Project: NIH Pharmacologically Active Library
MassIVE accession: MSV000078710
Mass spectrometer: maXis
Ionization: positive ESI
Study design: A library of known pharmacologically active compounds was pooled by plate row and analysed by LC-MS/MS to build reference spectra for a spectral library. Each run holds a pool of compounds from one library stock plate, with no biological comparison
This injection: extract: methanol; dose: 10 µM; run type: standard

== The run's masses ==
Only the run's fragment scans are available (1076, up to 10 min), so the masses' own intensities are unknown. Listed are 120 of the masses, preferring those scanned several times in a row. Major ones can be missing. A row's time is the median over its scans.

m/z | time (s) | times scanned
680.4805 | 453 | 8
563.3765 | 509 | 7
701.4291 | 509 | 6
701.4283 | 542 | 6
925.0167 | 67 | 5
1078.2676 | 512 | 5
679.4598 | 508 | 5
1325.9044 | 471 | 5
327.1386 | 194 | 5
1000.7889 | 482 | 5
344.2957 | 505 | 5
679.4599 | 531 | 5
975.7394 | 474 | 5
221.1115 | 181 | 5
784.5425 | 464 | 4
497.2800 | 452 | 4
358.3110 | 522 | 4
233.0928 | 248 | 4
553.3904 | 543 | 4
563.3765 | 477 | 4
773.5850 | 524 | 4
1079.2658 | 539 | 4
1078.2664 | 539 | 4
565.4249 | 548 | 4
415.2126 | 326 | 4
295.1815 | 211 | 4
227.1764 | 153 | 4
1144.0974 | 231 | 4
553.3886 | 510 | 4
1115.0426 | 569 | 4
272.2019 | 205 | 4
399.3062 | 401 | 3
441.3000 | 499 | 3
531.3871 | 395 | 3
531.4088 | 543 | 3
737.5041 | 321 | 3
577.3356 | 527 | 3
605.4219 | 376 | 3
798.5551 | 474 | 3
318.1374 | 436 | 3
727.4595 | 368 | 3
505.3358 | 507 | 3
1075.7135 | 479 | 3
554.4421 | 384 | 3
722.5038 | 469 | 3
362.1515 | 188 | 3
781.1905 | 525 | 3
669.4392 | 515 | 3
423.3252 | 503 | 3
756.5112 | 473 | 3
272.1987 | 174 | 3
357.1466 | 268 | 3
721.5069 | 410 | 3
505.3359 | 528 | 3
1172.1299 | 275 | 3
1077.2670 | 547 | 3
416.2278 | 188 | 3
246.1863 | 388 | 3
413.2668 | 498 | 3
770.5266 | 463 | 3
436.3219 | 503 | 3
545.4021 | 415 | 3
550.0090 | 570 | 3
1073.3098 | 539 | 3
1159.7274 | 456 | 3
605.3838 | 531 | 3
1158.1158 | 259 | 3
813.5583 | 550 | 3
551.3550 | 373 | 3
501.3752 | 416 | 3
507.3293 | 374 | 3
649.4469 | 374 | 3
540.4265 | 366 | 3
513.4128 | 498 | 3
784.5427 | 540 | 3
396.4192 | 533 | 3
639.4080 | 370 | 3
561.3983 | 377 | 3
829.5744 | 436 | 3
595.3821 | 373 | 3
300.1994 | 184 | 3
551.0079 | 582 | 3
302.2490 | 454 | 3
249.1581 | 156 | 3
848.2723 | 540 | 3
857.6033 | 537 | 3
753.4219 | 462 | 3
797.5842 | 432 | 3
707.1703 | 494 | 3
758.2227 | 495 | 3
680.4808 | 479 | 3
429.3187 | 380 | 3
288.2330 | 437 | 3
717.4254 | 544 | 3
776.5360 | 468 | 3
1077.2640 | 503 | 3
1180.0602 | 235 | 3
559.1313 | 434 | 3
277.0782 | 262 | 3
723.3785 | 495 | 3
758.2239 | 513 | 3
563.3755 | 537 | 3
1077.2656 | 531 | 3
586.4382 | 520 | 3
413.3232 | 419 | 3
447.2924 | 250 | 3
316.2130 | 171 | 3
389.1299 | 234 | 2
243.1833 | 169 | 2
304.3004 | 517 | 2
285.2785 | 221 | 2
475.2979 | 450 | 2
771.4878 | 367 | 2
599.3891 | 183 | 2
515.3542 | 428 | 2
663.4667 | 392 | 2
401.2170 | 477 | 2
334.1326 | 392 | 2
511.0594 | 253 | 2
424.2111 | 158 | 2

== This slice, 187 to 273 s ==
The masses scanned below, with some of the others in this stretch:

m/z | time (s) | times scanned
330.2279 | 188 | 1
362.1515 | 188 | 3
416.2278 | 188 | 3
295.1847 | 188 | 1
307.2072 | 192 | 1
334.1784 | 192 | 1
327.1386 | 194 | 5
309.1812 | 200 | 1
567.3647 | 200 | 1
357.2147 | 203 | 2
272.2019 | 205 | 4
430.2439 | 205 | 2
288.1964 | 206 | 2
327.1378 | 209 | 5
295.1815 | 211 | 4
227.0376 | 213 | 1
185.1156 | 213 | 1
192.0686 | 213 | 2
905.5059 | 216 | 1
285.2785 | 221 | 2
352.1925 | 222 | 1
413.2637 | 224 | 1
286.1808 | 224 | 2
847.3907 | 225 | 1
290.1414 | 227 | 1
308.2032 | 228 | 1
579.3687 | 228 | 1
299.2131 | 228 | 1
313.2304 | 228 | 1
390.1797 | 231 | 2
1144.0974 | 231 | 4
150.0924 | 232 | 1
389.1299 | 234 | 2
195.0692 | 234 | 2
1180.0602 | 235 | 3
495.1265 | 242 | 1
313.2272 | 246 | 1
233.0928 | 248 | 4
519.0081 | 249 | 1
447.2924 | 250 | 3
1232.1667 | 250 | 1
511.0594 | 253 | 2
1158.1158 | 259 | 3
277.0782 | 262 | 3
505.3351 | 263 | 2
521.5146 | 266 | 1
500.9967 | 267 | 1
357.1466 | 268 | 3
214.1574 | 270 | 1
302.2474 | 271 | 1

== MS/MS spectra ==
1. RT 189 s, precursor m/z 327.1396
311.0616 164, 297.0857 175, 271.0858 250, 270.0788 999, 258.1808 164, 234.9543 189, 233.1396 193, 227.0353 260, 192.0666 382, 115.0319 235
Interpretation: [M+H]+ of C18H19ClN4; best candidate, uncertain: Clozapine, CN1CCN(C2=Nc3cc(Cl)ccc3Nc3ccccc32)CC1. (p = 0.61). Likely class: Benzodiazepines.
Ranked candidates for C18H19ClN4 [M+H]+:
0.61 Clozapine, CN1CCN(C2=Nc3cc(Cl)ccc3Nc3ccccc32)CC1
0.06 CN1CCN(C2=Nc3ccccc3Nc3ccc(Cl)cc32)CC1
0.33 none of these
Assigned peaks:
m/z 270.0788 C15H13ClN3+ loss of C3H7N
m/z 227.0353 C13H8ClN2+ loss of C5H12N2
m/z 115.0319 C6H8Cl+

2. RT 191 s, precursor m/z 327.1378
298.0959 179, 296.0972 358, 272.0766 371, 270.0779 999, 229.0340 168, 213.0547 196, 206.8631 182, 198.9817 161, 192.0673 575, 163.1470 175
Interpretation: [M+H]+ of C18H19ClN4; best candidate, uncertain: Clozapine, CN1CCN(C2=Nc3cc(Cl)ccc3Nc3ccccc32)CC1. (p = 0.61). Likely class: Benzodiazepines.
Ranked candidates for C18H19ClN4 [M+H]+:
0.61 Clozapine, CN1CCN(C2=Nc3cc(Cl)ccc3Nc3ccccc32)CC1
0.05 CN1CCN(C2=Nc3ccccc3Nc3ccc(Cl)cc32)CC1
0.34 none of these
Assigned peaks:
m/z 296.0972 C17H15ClN3+ loss of CH5N
m/z 270.0779 C15H13ClN3+ loss of C3H7N

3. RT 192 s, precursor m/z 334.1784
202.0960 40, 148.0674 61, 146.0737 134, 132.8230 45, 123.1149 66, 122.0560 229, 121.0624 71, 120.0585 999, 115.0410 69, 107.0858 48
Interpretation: [M+Na]+ of C20H25NO2; best candidate, uncertain: Adiphenine, CCN(CC)CCOC(=O)C(c1ccccc1)c1ccccc1. This ion alone may not settle the call. (p = 0.55).
Assigned peaks:
m/z 122.0560 C5H9NNaO+
m/z 107.0858 C8H11+

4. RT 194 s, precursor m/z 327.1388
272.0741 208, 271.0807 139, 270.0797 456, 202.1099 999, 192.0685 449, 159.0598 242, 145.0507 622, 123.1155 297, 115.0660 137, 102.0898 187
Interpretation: Ion formula probably C18H20ClN4+.

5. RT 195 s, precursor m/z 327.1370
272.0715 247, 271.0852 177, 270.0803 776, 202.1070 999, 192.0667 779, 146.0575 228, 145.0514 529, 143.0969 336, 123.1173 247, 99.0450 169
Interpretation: Composition C18H20ClN4+; not identified further. This scan alone may not settle the call. Some main peaks are unassigned, so the spectrum may be mixed.

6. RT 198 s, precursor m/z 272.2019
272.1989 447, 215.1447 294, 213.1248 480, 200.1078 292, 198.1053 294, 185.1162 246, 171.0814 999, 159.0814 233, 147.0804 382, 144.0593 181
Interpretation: [M+H]+ of C18H25NO; best candidate, uncertain: Dextromethorphan, COc1ccc2c(c1)C13CCCCC1C(C2)N(C)CC3. (p = 0.57). Likely class: Morphinans.
Ranked candidates for C18H25NO [M+H]+:
0.57 Dextromethorphan, COc1ccc2c(c1)C13CCCCC1C(C2)N(C)CC3
0.06 CN1CCC23CCCCC2C(Cc2ccc(O)cc23)C1
0.05 CC1CCC23CCN(C)C(Cc4ccc(O)cc42)C3C1
0.04 Cc1cc(O)cc2c1CC1C3CCCCC23CCN1C
0.03 Cc1cc2c(cc1O)C13CCCCC1C(C2)N(C)CC3
0.25 none of these
Assigned peaks:
m/z 272.1989 C18H26NO+ precursor
m/z 215.1447 C15H19O+ loss of C3H7N
m/z 213.1248 C15H17O+ loss of C3H9N
m/z 200.1078 C13H14NO+ loss of C5H12
m/z 171.0814 C12H11O+ loss of C6H15N
m/z 159.0814 C11H11O+ loss of C7H15N
m/z 147.0804 C10H11O+ loss of C8H15N

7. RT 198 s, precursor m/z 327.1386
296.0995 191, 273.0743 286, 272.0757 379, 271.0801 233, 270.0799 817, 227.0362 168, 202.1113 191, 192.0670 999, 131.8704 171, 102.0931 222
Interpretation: [M+H]+ of C18H19ClN4; best candidate, uncertain: Clozapine, CN1CCN(C2=Nc3cc(Cl)ccc3Nc3ccccc32)CC1. Some main peaks are unassigned, so the spectrum may be mixed.

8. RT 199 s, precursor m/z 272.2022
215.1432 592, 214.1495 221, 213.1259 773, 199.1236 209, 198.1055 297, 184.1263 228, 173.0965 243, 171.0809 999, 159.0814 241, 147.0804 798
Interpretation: [M+H]+ of C18H25NO; best candidate, uncertain: Dextromethorphan, COc1ccc2c(c1)C13CCCCC1C(C2)N(C)CC3. (p = 0.61).
Ranked candidates for C18H25NO [M+H]+:
0.61 Dextromethorphan, COc1ccc2c(c1)C13CCCCC1C(C2)N(C)CC3
0.06 CNCCC12CCCCC1C=Cc1ccc(OC)cc12
0.05 CN1CCC23CCCCC2(C)C1Cc1ccc(O)cc13
0.04 Cc1cc(O)cc2c1CC1C3CCCCC23CCN1C
0.04 Cc1cc2c(cc1O)C13CCCCC1C(C2)N(C)CC3
0.20 none of these
Assigned peaks:
m/z 215.1432 C15H19O+ loss of C3H7N
m/z 213.1259 C15H17O+ loss of C3H9N
m/z 173.0965 C12H13O+ loss of C6H13N
m/z 171.0809 C12H11O+ loss of C6H15N
m/z 159.0814 C11H11O+ loss of C7H15N
m/z 147.0804 C10H11O+ loss of C8H15N

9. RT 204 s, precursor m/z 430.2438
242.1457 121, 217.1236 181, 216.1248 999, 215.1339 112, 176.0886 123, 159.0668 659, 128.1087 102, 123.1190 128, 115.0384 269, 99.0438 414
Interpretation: Likely COC(=O)CCC(=O)OCCN1C(C)(C)CC(OC(=O)CCC(=O)OC)CC1(C)C (C21H35NO8, [M+H]+). This scan alone may not settle the call. (p = 0.72).
Ranked candidates for C21H35NO8 [M+H]+:
0.72 COC(=O)CCC(=O)OCCN1C(C)(C)CC(OC(=O)CCC(=O)OC)CC1(C)C
0.28 none of these
Assigned peaks:
m/z 217.1236 C14H17O2+
m/z 216.1248 C10H18NO4+
m/z 115.0384 C5H7O3+
m/z 99.0438 C5H7O2+

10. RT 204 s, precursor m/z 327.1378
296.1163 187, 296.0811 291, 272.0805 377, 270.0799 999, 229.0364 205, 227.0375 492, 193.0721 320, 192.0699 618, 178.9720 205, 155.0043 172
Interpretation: [M+H]+ of C18H19ClN4; best candidate, uncertain: Clozapine, CN1CCN(C2=Nc3cc(Cl)ccc3Nc3ccccc32)CC1. Some main peaks are unassigned, so the spectrum may be mixed.

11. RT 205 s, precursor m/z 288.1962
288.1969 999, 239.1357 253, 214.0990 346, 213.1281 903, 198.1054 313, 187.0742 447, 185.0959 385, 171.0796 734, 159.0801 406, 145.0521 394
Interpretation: Composition C18H26NO2+; not identified further. (p = 0.93).
Assigned peaks:
m/z 288.1969 C18H26NO2+ precursor
m/z 213.1281 C15H17O+ loss of C3H9NO
m/z 187.0742 C12H11O2+ loss of C6H15N
m/z 185.0959 C13H13O+ loss of C5H13NO
m/z 171.0796 C12H11O+ loss of C6H15NO
m/z 159.0801 C11H11O+ loss of C7H15NO

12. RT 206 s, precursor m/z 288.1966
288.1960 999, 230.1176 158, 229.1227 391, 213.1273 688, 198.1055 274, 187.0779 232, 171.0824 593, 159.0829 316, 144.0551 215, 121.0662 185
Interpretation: Composition C18H26NO2+; not identified further.

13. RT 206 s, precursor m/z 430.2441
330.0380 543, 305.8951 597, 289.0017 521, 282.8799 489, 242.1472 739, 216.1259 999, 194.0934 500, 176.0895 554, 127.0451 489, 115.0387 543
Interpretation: Composition C21H36NO8+; not identified further. This scan alone may not settle the call. Some main peaks are unassigned, so the spectrum may be mixed.

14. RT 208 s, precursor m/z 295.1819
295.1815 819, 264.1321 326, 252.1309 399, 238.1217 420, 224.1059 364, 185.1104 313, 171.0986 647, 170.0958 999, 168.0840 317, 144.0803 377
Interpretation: Ion formula probably C19H23N2O+. Some main peaks are unassigned, so the spectrum may be mixed.

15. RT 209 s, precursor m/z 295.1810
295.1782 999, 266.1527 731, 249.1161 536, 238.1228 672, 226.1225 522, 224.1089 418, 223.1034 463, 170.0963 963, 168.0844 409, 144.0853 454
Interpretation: Likely Vinburnine, CCC12CCCN3CCc4c(n(c5ccccc45)C(=O)C1)C32 (C19H22N2O, [M+H]+). (p = 0.77).
Ranked candidates for C19H22N2O [M+H]+:
0.77 Vinburnine, CCC12CCCN3CCc4c(n(c5ccccc45)C(=O)C1)C32
0.05 Tacamonine, CCC1CC2CC(=O)n3c4c(c5ccccc53)CCN(C1)C42
0.18 none of these
Assigned peaks:
m/z 295.1782 C19H23N2O+ precursor
m/z 266.1527 C18H20NO+ loss of CH3N
m/z 238.1228 C16H16NO+ loss of C3H7N
m/z 226.1225 C15H16NO+ loss of C4H7N
m/z 224.1089 C15H14NO+ loss of C4H9N
m/z 170.0963 C12H12N+ loss of C7H11NO

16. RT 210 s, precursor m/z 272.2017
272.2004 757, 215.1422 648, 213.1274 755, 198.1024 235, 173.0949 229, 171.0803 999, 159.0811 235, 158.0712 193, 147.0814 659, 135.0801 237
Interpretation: Likely Dextromethorphan, COc1ccc2c(c1)C13CCCCC1C(C2)N(C)CC3 (C18H25NO, [M+H]+). (p = 0.82). Likely class: Morphinans.
Ranked candidates for C18H25NO [M+H]+:
0.82 Dextromethorphan, COc1ccc2c(c1)C13CCCCC1C(C2)N(C)CC3
0.18 none of these
Assigned peaks:
m/z 272.2004 C18H26NO+ precursor
m/z 215.1422 C15H19O+ loss of C3H7N
m/z 213.1274 C15H17O+ loss of C3H9N
m/z 173.0949 C12H13O+ loss of C6H13N
m/z 171.0803 C12H11O+ loss of C6H15N
m/z 159.0811 C11H11O+ loss of C7H15N
m/z 147.0814 C10H11O+ loss of C8H15N
m/z 135.0801 C9H11O+ loss of C9H15N

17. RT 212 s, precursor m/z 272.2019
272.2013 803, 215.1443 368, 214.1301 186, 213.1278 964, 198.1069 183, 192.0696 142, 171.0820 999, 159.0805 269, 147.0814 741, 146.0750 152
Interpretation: Composition C18H26NO+; not identified further. (p = 1.00).
Assigned peaks:
m/z 272.2013 C18H26NO+ precursor
m/z 215.1443 C15H19O+ loss of C3H7N
m/z 213.1278 C15H17O+ loss of C3H9N
m/z 159.0805 C11H11O+ loss of C7H15N
m/z 147.0814 C10H11O+ loss of C8H15N

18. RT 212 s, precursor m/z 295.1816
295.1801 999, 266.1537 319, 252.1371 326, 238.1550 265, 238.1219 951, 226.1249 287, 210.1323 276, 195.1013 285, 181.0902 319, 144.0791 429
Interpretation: [M+H]+ of C19H22N2O; best candidate, uncertain: Vinburnine, CCC12CCCN3CCc4c(n(c5ccccc45)C(=O)C1)C32. (p = 0.61). Likely class: Eburnan-type alkaloids.
Ranked candidates for C19H22N2O [M+H]+:
0.61 Vinburnine, CCC12CCCN3CCc4c(n(c5ccccc45)C(=O)C1)C32
0.04 Tacamonine, CCC1CC2CC(=O)n3c4c(c5ccccc53)CCN(C1)C42
0.03 CCC12CC3OC1CCN1CCc4c(n3c3ccccc43)C12
0.32 none of these
Assigned peaks:
m/z 295.1801 C19H23N2O+ precursor
m/z 266.1537 C18H20NO+ loss of CH3N
m/z 252.1371 C17H18NO+ loss of C2H5N
m/z 238.1219 C16H16NO+ loss of C3H7N
m/z 144.0791 C10H10N+ loss of C9H13NO

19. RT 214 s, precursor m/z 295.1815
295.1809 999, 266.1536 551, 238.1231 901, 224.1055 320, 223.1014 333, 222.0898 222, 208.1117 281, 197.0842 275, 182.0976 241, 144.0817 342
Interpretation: C19H23N2O+; most likely C19H22N2O as [M+H]+. No structure assigned. (p = 1.00).
Ranked candidates for C19H22N2O [M+H]+:
0.32 Vinburnine, CCC12CCCN3CCc4c(n(c5ccccc45)C(=O)C1)C32
0.68 none of these
Assigned peaks:
m/z 295.1809 C19H23N2O+ precursor
m/z 266.1536 C18H20NO+ loss of CH3N
m/z 238.1231 C16H16NO+ loss of C3H7N
m/z 224.1055 C15H14NO+ loss of C4H9N
m/z 222.0898 C15H12NO+ loss of C4H11N
m/z 208.1117 C15H14N+ loss of C4H9NO
m/z 182.0976 C13H12N+ loss of C6H11NO
m/z 144.0817 C10H10N+ loss of C9H13NO

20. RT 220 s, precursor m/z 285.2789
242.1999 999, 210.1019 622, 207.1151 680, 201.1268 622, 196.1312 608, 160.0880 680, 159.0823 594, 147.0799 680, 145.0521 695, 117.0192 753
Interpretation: Ion formula probably C18H37O2+. This scan alone may not settle the call. Some main peaks are unassigned, so the spectrum may be mixed.

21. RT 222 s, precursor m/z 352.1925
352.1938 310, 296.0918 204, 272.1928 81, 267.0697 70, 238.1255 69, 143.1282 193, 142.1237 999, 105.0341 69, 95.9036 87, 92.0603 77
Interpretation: Composition C22H26NO3+; not identified further. (p = 0.95).
Assigned peaks:
m/z 352.1938 C22H26NO3+ precursor
m/z 142.1237 C8H16NO+
m/z 105.0341 C7H5O+

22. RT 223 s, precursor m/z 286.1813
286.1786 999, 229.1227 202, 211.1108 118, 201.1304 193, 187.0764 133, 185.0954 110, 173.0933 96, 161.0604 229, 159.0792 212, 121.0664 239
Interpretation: Ion formula probably C18H24NO2+.

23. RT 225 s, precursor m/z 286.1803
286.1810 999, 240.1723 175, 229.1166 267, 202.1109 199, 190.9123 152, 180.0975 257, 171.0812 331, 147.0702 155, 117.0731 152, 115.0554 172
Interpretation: Ion formula probably C18H24NO2+. Some main peaks are unassigned, so the spectrum may be mixed.

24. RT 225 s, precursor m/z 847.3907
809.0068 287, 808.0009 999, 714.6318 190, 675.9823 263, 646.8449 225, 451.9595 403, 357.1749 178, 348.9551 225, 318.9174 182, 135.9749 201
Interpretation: Composition C46H56N4NaO10+; not identified further. This ion alone may not settle the call. Some main peaks are unassigned, so the spectrum may be mixed.

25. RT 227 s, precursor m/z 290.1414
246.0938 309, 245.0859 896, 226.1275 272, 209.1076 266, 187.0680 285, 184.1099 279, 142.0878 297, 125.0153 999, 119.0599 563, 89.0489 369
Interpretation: [M+H]+ of C16H20ClN3; best candidate, uncertain: Chloropyramine, CN(C)CCN(Cc1ccc(Cl)cc1)c1ccccn1. (p = 0.61). Likely class: Benzene and substituted derivatives.
Ranked candidates for C16H20ClN3 [M+H]+:
0.61 Chloropyramine, CN(C)CCN(Cc1ccc(Cl)cc1)c1ccccn1
0.04 CN(C)CCN(Cc1cccc(Cl)c1)c1ccccn1
0.35 none of these
Assigned peaks:
m/z 245.0859 C14H14ClN2+ loss of C2H7N
m/z 209.1076 C13H18Cl+ loss of C3H3N3
m/z 184.1099 C13H14N+ loss of C3H7ClN2
m/z 125.0153 C7H6Cl+ loss of C9H15N3
m/z 119.0599 C7H7N2+ loss of C9H14ClN

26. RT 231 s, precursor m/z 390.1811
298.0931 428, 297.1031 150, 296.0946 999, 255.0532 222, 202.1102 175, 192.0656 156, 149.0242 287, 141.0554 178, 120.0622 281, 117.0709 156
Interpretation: [M+Na]+ of C21H25N3O3; a weak lead is Tiracizine, CCOC(=O)Nc1ccc2c(c1)N(C(=O)CN(C)C)c1ccccc1CC2 or something close to it. This ion alone may not settle the call. (p = 0.50).
Assigned peaks:
m/z 192.0656 C10H10NO3+ loss of C11H15N2Na
m/z 149.0242 C8H5O3+
m/z 141.0554 C7H9O3+
m/z 117.0709 C9H9+

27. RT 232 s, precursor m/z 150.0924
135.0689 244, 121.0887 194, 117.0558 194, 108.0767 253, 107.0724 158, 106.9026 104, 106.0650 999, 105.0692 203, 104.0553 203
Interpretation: C9H12NO+; most likely C9H11NO as [M+H]+. No structure assigned. (p = 0.94).
Ranked candidates for C9H11NO [M+H]+:
0.33 N-(2,4-Dimethylphenyl)formamide, Cc1ccc(NC=O)c(C)c1
0.10 4-(Dimethylamino)benzaldehyde, CN(C)c1ccc(C=O)cc1
0.57 none of these
Assigned peaks:
m/z 106.0650 C7H8N+ loss of C2H4O
m/z 105.0692 C8H9+ loss of CH3NO

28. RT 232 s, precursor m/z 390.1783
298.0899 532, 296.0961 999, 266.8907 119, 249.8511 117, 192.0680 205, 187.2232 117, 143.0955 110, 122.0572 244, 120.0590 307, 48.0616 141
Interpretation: Composition C21H25N3NaO3+; not identified further. This ion alone may not settle the call. Some main peaks are unassigned, so the spectrum may be mixed.

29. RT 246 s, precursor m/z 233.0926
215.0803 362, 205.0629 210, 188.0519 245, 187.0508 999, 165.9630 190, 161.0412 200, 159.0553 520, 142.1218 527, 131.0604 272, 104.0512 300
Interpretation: Likely nalidixic acid, CCn1cc(C(=O)O)c(=O)c2ccc(C)nc21 (C12H12N2O3, [M+H]+). (p = 0.84).
Ranked candidates for C12H12N2O3 [M+H]+:
0.84 nalidixic acid, CCn1cc(C(=O)O)c(=O)c2ccc(C)nc21
0.16 none of these
Assigned peaks:
m/z 215.0803 C12H11N2O2+ loss of H2O
m/z 187.0508 C10H7N2O2+ loss of C2H6O
m/z 159.0553 C9H7N2O+ loss of C3H6O2
m/z 131.0604 C8H7N2+ loss of C4H6O3

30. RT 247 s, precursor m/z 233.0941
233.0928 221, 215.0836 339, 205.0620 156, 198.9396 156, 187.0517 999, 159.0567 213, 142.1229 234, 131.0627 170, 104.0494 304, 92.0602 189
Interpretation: Likely nalidixic acid, CCn1cc(C(=O)O)c(=O)c2ccc(C)nc21 (C12H12N2O3, [M+H]+). (p = 0.84).
Ranked candidates for C12H12N2O3 [M+H]+:
0.84 nalidixic acid, CCn1cc(C(=O)O)c(=O)c2ccc(C)nc21
0.16 none of these
Assigned peaks:
m/z 233.0928 C12H13N2O3+ precursor
m/z 205.0620 C10H9N2O3+ loss of C2H4
m/z 187.0517 C10H7N2O2+ loss of C2H6O
m/z 159.0567 C9H7N2O+ loss of C3H6O2
m/z 104.0494 C7H6N+ loss of C5H7NO3

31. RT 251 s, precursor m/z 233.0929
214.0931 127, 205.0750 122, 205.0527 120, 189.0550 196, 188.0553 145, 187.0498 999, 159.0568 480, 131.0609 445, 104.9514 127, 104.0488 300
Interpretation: [M+H]+ of C12H12N2O3; best candidate, uncertain: nalidixic acid, CCn1cc(C(=O)O)c(=O)c2ccc(C)nc21. (p = 0.57).
Ranked candidates for C12H12N2O3 [M+H]+:
0.57 nalidixic acid, CCn1cc(C(=O)O)c(=O)c2ccc(C)nc21
0.43 none of these
Assigned peaks:
m/z 189.0550 C11H9O3+ loss of CH4N2
m/z 187.0498 C10H7N2O2+ loss of C2H6O
m/z 131.0609 C8H7N2+ loss of C4H6O3
m/z 104.0488 C7H6N+ loss of C5H7NO3

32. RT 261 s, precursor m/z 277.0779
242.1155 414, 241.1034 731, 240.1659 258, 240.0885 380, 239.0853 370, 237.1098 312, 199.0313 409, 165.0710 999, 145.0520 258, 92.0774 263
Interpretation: Ion formula probably C19H14Cl+. Some main peaks are unassigned, so the spectrum may be mixed.

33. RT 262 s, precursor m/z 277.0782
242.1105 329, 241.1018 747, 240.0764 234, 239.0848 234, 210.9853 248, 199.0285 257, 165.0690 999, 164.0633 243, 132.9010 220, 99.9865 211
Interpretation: Ion formula probably C19H14Cl+. Some main peaks are unassigned, so the spectrum may be mixed.

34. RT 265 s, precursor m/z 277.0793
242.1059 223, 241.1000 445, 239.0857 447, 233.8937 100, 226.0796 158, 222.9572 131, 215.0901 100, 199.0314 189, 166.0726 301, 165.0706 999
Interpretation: Ion formula probably C11H12F3N2O3+.

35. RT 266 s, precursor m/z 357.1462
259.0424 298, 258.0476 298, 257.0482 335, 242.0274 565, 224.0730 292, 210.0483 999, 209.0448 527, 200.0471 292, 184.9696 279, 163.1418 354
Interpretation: Likely Methiothepin, CSc1ccc2c(c1)C(N1CCN(C)CC1)Cc1ccccc1S2 (C20H24N2S2, [M+H]+). Some main peaks are unassigned, so the spectrum may be mixed.

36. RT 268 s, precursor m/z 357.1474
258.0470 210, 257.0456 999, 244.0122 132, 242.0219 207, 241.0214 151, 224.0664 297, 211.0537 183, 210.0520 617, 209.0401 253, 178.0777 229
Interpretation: [M+H]+ of C20H24N2S2; best candidate, uncertain: Methiothepin, CSc1ccc2c(c1)C(N1CCN(C)CC1)Cc1ccccc1S2. (p = 0.61). Likely class: Benzothiazepines.
Ranked candidates for C20H24N2S2 [M+H]+:
0.61 Methiothepin, CSc1ccc2c(c1)C(N1CCN(C)CC1)Cc1ccccc1S2
0.05 CSc1cccc2c1Sc1ccccc1CC2N1CCN(C)CC1
0.05 CSc1ccc2c(c1)Sc1ccccc1CC2N1CCN(C)CC1
0.29 none of these
Assigned peaks:
m/z 257.0456 C15H13S2+ loss of C5H12N2
m/z 209.0401 C14H9S+ loss of C6H16N2S

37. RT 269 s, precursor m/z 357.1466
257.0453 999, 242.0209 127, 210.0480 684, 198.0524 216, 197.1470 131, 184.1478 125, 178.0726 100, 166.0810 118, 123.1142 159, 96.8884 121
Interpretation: [M+H]+ of C20H24N2S2; best candidate, uncertain: Methiothepin, CSc1ccc2c(c1)C(N1CCN(C)CC1)Cc1ccccc1S2. (p = 0.61). Likely class: Benzothiazepines.
Ranked candidates for C20H24N2S2 [M+H]+:
0.61 Methiothepin, CSc1ccc2c(c1)C(N1CCN(C)CC1)Cc1ccccc1S2
0.06 CSc1ccc2c(c1)Sc1ccccc1CC2N1CCN(C)CC1
0.04 CSc1ccc2c(c1)CC(N1CCN(C)CC1)c1ccccc1S2
0.03 CSc1ccc2c(c1)C(N1CCNC(C)C1)Cc1ccccc1S2
0.03 CSc1cccc2c1Sc1ccccc1CC2N1CCN(C)CC1
0.23 none of these
Assigned peaks:
m/z 257.0453 C15H13S2+ loss of C5H12N2
m/z 178.0726 C7H16NS2+ loss of C13H9N

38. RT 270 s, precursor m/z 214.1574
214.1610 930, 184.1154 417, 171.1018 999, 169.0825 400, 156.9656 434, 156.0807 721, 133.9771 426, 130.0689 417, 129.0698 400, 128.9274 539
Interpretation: Ion formula probably C15H20N+. This scan alone may not settle the call. Some main peaks are unassigned, so the spectrum may be mixed.

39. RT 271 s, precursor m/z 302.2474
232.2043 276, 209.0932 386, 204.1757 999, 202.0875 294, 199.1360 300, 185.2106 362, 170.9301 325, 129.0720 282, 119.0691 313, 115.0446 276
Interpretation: Ion formula probably C20H32NO+. Some main peaks are unassigned, so the spectrum may be mixed.

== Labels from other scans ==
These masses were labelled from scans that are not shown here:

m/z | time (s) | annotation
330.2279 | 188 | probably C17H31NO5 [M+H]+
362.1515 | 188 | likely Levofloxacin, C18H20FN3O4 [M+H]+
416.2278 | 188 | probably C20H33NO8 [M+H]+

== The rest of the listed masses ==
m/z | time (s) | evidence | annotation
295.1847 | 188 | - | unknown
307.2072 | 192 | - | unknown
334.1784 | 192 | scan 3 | tentatively Adiphenine, C20H25NO2 [M+Na]+
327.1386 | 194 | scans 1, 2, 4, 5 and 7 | tentatively Clozapine, C18H19ClN4 [M+H]+
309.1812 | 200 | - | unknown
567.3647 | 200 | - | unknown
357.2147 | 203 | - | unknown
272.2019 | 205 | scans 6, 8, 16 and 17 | likely Dextromethorphan, C18H25NO [M+H]+
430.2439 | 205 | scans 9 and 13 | likely COC(=O)CCC(=O)OCCN1C(C)(C)CC(OC(=O)CCC(=O)OC)CC1(C)C, C21H35NO8 [M+H]+, usually a lab contaminant
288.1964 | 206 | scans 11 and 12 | C18H26NO2+
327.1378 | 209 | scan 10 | tentatively Clozapine, C18H19ClN4 [M+H]+ (the spectrum may be mixed)
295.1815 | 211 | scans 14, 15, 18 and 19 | likely Vinburnine, C19H22N2O [M+H]+
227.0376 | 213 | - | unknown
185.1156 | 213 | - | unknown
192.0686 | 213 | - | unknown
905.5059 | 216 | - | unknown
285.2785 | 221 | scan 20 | tentatively C18H37O2+ (the spectrum may be mixed)
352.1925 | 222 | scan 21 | C22H26NO3+
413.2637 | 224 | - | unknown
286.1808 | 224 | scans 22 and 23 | tentatively C18H24NO2+
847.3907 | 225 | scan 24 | probably C46H56N4NaO10+ (the spectrum may be mixed)
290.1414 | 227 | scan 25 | tentatively Chloropyramine, C16H20ClN3 [M+H]+
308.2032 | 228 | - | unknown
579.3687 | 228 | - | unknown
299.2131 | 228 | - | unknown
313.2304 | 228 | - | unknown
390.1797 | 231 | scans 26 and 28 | tentatively Tiracizine or an isomer, C21H25N3O3 [M+Na]+
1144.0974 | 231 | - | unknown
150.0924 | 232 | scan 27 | probably C9H11NO [M+H]+
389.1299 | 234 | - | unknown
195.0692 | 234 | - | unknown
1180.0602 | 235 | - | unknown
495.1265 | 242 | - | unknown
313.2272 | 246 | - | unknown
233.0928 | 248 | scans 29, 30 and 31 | likely nalidixic acid, C12H12N2O3 [M+H]+
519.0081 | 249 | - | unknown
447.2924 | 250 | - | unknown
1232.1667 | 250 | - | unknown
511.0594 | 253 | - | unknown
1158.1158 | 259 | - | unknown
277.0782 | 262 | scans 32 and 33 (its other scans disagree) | tentatively C19H14Cl+ (the spectrum may be mixed)
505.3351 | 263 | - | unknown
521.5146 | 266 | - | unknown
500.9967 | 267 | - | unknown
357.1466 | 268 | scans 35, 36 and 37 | likely Methiothepin, C20H24N2S2 [M+H]+ (the spectrum may be mixed)
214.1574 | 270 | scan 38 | tentatively C15H20N+ (the spectrum may be mixed)
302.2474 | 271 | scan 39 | tentatively C20H32NO+ (the spectrum may be mixed)